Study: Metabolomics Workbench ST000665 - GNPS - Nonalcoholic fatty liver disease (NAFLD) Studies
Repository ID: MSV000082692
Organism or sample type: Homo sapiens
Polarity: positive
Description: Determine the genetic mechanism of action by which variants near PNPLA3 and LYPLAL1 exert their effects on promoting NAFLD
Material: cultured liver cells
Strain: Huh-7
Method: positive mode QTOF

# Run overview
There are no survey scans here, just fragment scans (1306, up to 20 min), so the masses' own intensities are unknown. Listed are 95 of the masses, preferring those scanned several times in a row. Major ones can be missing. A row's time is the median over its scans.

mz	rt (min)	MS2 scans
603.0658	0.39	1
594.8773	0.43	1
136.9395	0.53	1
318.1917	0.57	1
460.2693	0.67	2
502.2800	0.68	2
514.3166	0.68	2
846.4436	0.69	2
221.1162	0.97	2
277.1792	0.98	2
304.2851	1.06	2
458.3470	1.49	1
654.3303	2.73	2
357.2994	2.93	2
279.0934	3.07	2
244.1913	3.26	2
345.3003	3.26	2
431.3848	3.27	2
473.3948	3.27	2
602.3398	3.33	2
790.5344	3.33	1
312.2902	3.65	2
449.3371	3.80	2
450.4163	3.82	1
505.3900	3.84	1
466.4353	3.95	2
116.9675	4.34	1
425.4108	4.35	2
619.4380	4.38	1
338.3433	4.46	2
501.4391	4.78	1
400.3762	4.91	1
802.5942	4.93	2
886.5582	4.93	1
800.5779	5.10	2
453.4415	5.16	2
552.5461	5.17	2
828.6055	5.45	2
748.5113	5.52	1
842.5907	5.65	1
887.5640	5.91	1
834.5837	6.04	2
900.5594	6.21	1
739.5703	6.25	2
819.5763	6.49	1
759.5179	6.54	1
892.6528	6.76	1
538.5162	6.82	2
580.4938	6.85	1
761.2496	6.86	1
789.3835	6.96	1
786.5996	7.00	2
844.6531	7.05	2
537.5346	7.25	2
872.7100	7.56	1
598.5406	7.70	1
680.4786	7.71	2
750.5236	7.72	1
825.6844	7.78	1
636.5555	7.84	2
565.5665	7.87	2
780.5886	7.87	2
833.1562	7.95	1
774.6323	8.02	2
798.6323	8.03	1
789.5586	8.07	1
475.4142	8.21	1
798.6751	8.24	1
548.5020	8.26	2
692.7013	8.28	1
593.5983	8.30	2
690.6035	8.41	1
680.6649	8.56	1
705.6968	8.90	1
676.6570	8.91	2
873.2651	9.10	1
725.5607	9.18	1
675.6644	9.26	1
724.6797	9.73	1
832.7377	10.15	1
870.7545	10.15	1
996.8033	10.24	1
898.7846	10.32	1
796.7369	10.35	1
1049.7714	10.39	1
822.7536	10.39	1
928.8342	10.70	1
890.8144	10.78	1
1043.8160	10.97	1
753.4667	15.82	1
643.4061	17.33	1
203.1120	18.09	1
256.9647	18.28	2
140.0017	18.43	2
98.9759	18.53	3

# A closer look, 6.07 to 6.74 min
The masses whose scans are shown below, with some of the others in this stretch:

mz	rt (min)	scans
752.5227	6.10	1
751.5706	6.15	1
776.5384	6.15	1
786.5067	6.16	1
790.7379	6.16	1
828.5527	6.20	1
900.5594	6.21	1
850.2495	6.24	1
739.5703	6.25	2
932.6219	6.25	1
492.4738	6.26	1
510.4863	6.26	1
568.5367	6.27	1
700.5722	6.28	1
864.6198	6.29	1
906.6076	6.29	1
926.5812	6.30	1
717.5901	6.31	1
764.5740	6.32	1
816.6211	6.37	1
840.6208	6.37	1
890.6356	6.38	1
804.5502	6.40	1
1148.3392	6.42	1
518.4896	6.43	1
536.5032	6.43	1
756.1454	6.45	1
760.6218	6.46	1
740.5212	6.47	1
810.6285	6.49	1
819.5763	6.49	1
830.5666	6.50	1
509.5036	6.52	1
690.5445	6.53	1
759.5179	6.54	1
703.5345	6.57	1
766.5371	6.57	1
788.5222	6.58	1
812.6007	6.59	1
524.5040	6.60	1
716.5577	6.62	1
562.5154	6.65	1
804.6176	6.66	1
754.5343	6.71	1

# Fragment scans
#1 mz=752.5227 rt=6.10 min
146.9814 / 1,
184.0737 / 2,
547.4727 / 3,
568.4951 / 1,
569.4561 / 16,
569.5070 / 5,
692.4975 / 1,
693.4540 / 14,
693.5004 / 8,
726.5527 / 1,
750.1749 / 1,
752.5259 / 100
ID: C40H76NNaO8P+; most likely C40H76NO8P as [M+Na]+. No structure assigned. (p = 0.94). Likely class: Glycerophospholipids.
Peak formulas, by exact mass: 752.5259: C40H76NNaO8P+ precursor; 692.4975: C38H72NNaO6P+; 146.9814: C2H5NaO4P+

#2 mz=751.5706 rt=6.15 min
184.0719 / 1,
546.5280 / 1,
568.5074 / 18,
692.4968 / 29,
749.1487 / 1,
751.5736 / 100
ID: Likely the lipid SM 36:2;O2 (C41H81N2O6P, [M+Na]+). (p = 0.89).
Peak formulas, by exact mass: 751.5736: C41H81N2NaO6P+ precursor; 692.4968: C38H72NNaO6P+

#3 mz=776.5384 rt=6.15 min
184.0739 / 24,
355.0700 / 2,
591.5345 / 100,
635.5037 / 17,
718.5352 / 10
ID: [M+H]+ of PS 35:1, C41H78NO10P (rule-based lipid annotation).
Peak formulas, by exact mass: 718.5352: C39H77NO8P+; 635.5037: C35H72O7P+; 591.5345: C38H71O4+

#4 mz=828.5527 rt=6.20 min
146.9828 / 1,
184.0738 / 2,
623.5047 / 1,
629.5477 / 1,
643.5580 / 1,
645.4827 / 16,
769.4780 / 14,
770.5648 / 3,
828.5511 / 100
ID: C46H80NNaO8P+; most likely C46H80NO8P as [M+Na]+. No structure assigned. (p = 0.92).
Peak formulas, by exact mass: 828.5511: C46H80NNaO8P+ precursor; 769.4780: C43H71NaO8P+

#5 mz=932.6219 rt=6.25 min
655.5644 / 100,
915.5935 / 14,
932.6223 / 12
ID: C49H91NO13P+; most likely C49H87O13P as [M+NH4]+. No structure assigned. (p = 1.00). Likely class: Glycerophospholipids.
Peak formulas, by exact mass: 932.6223: C49H91NO13P+ precursor; 915.5935: C49H88O13P+; 655.5644: C43H75O4+

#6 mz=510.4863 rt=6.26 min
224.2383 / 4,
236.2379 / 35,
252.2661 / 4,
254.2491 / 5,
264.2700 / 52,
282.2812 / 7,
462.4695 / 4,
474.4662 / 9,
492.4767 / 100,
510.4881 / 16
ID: Fragments are those of a ceramide. Mass fits Cer 32:1;O2, C32H63NO3, as [M+H]+. Only the total of carbons and double bonds is known.
Peak formulas, by exact mass: 510.4881: C32H64NO3+ precursor; 492.4767: C32H62NO2+; 474.4662: C32H60NO+; 462.4695: C31H60NO+; 282.2812: C18H36NO+; 264.2700: C18H34N+; 254.2491: C16H32NO+; 236.2379: C16H30N+

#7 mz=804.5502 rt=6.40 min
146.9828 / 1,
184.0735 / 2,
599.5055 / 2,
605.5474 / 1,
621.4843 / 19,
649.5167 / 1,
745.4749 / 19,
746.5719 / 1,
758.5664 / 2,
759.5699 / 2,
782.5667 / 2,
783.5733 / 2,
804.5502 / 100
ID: C44H80NNaO8P+; most likely C44H80NO8P as [M+Na]+. No structure assigned. (p = 0.72). Likely class: Glycerophospholipids.
Peak formulas, by exact mass: 804.5502: C44H80NNaO8P+ precursor; 745.4749: C41H71NaO8P+; 146.9828: C2H5NaO4P+

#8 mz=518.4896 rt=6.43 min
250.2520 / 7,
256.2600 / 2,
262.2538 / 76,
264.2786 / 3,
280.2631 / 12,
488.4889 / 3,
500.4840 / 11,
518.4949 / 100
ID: C34H64NO2+; most likely C34H65NO3 as [M+H-H2O]+. No structure assigned. (p = 0.96).
Peak formulas, by exact mass: 518.4949: C34H64NO2+ precursor; 500.4840: C34H62NO+; 280.2631: C18H34NO+; 262.2538: C18H32N+; 250.2520: C17H32N+

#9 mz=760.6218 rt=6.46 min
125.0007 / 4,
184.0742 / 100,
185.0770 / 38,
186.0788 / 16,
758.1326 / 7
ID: Level 3: PC O-35:1 | C43H86NO7P | [M+H]+.
Peak formulas, by exact mass: 184.0742: C5H15NO4P+

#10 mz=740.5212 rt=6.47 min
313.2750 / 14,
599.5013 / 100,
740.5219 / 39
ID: Fragments are those of a phosphatidylethanolamine. Mass fits PE 36:4, C41H74NO8P, as [M+H]+.
Peak formulas, by exact mass: 740.5219: C41H75NO8P+ precursor; 599.5013: C39H67O4+; 313.2750: C19H37O3+

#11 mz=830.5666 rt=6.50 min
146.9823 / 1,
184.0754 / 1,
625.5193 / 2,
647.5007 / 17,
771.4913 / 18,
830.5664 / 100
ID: C46H82NNaO8P+; most likely C46H82NO8P as [M+Na]+. No structure assigned. (p = 0.75). Likely class: Glycerophospholipids.
Peak formulas, by exact mass: 830.5664: C46H82NNaO8P+ precursor; 771.4913: C43H73NaO8P+; 146.9823: C2H5NaO4P+

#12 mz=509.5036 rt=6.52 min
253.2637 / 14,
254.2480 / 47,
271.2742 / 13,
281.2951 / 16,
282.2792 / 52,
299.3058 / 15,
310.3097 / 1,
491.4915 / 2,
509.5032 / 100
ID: C32H65N2O2+; most likely C32H64N2O2 as [M+H]+. No structure assigned. (p = 0.93).
Candidates for C32H64N2O2 [M+H]+, with the chance of each: N-[2-(tetradecanoylamino)ethyl]hexadecanamide, CCCCCCCCCCCCCCCC(=O)NCCNC(=O)CCCCCCCCCCCCC, p=0.50; none of these, p=0.50
Peak formulas, by exact mass: 509.5032: C32H65N2O2+ precursor; 299.3058: C18H39N2O+; 282.2792: C18H36NO+; 281.2951: C18H37N2+; 271.2742: C16H35N2O+; 254.2480: C16H32NO+; 253.2637: C16H33N2+

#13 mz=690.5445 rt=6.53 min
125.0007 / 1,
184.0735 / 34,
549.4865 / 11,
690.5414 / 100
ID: Lipid PC O-30:1 (C38H76NO7P, [M+H]+); chains and positions are not fixed. (p = 0.94).
Peak formulas, by exact mass: 690.5414: C38H77NO7P+ precursor; 549.4865: C35H65O4+; 184.0735: C5H15NO4P+

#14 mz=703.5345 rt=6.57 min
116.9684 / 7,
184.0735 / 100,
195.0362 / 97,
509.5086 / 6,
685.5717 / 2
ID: Likely the lipid SM 33:2;O3 (C38H75N2O7P, [M+H]+). (p = 0.82).
Peak formulas, by exact mass: 184.0735: C5H15NO4P+

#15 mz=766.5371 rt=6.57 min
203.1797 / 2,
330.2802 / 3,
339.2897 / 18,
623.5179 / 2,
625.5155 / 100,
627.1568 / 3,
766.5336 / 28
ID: Fragments are those of a phosphatidylethanolamine. Mass fits PE 38:5, C43H76NO8P, as [M+H]+.
Peak formulas, by exact mass: 766.5336: C43H77NO8P+ precursor; 339.2897: C21H39O3+

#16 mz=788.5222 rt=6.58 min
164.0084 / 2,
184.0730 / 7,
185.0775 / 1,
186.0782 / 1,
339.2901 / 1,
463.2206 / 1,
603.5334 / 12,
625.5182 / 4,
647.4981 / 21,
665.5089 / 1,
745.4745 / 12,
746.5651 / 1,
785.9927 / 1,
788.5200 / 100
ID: Appears at about the same time as scan 15, and together they fit one molecule, C43H76NO8P, as [M+H]+ there and [M+Na]+ here. The ion is then C43H76NNaO8P+.
Peak formulas, by exact mass: 788.5200: C43H76NNaO8P+ precursor; 745.4745: C41H71NaO8P+; 339.2901: C21H39O3+; 164.0084: C2H8NNaO4P+

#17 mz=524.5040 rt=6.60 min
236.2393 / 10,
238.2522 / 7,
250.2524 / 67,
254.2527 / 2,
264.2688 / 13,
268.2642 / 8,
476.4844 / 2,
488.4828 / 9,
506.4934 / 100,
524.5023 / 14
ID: A weak lead: Cer 33:1;O2, C33H65NO3, [M+H]+. (p = 0.52).
Peak formulas, by exact mass: 524.5023: C33H66NO3+ precursor; 506.4934: C33H64NO2+; 488.4828: C33H62NO+; 268.2642: C17H34NO+; 264.2688: C18H34N+; 250.2524: C17H32N+; 238.2522: C16H32N+; 236.2393: C16H30N+

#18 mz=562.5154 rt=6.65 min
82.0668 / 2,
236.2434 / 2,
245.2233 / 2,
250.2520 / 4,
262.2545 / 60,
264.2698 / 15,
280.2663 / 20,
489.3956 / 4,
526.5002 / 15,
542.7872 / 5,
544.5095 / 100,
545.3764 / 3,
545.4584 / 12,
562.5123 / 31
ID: Ranked ion formulas (unconfirmed): C36H68NO3+, score 0.20. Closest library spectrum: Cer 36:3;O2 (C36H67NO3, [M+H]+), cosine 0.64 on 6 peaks; too weak to name it.

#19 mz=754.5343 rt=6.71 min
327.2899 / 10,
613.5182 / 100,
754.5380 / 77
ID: Lipid: PE 37:4 (C42H76NO8P, [M+H]+).
Peak formulas, by exact mass: 754.5380: C42H77NO8P+ precursor; 613.5182: C40H69O4+; 327.2899: C20H39O3+

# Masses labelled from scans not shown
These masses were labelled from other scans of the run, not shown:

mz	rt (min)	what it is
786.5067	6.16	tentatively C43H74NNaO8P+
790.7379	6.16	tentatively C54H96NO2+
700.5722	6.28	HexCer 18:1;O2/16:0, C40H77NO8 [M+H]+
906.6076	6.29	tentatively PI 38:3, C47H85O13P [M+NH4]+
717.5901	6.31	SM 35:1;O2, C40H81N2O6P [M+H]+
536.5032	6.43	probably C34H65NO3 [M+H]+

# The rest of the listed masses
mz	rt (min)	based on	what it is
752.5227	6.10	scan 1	probably C40H76NO8P [M+Na]+
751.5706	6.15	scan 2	likely SM 36:2;O2, C41H81N2O6P [M+Na]+
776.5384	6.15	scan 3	PS 35:1, C41H78NO10P [M+H]+
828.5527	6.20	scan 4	probably C46H80NO8P [M+Na]+
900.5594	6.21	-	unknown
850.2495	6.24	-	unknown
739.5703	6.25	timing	probably [M+Na]+ of the molecule that gives 717.5901 (SM 35:1;O2)
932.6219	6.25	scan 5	probably C49H87O13P [M+NH4]+
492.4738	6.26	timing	probably [M+H-H2O]+ of the molecule that gives 510.4863 (Cer 32:1;O2)
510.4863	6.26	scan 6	Cer 32:1;O2, C32H63NO3 [M+H]+
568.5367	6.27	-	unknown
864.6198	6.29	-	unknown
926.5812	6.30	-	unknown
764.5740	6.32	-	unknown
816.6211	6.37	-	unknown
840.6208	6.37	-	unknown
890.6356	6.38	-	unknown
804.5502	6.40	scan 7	probably C44H80NO8P [M+Na]+
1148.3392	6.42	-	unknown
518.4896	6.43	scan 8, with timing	probably [M+H-H2O]+ of the molecule that gives 536.5032 (C34H65NO3)
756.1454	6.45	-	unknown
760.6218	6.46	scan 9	PC O-35:1, C43H86NO7P [M+H]+
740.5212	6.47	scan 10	PE 36:4, C41H74NO8P [M+H]+
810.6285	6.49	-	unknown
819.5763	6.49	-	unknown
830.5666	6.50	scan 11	probably C46H82NO8P [M+Na]+
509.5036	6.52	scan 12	probably C32H64N2O2 [M+H]+
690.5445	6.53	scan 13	PC O-30:1, C38H76NO7P [M+H]+
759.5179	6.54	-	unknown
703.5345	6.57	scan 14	likely SM 33:2;O3, C38H75N2O7P [M+H]+
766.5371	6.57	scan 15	PE 38:5, C43H76NO8P [M+H]+
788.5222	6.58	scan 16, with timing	probably [M+Na]+ of the molecule that gives 766.5371 (PE 38:5)
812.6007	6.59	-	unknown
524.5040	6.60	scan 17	tentatively Cer 33:1;O2, C33H65NO3 [M+H]+
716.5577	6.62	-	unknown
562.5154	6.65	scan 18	unknown
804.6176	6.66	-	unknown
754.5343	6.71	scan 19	PE 37:4, C42H76NO8P [M+H]+

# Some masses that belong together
- At 6.26 min, 2 masses probably come from one molecule, Cer 32:1;O2 (C32H63NO3): 510.4863 [M+H]+ and 492.4738 [M+H-H2O]+.
- At 6.31 min, 2 masses probably come from one molecule, SM 35:1;O2 (C40H81N2O6P): 717.5901 [M+H]+ and 739.5703 [M+Na]+.
- At 6.43 min, 2 masses probably come from one molecule, C34H65NO3: 536.5032 [M+H]+ and 518.4896 [M+H-H2O]+.
- At 6.57 min, 2 masses probably come from one molecule, PE 38:5 (C43H76NO8P): 766.5371 [M+H]+ and 788.5222 [M+Na]+.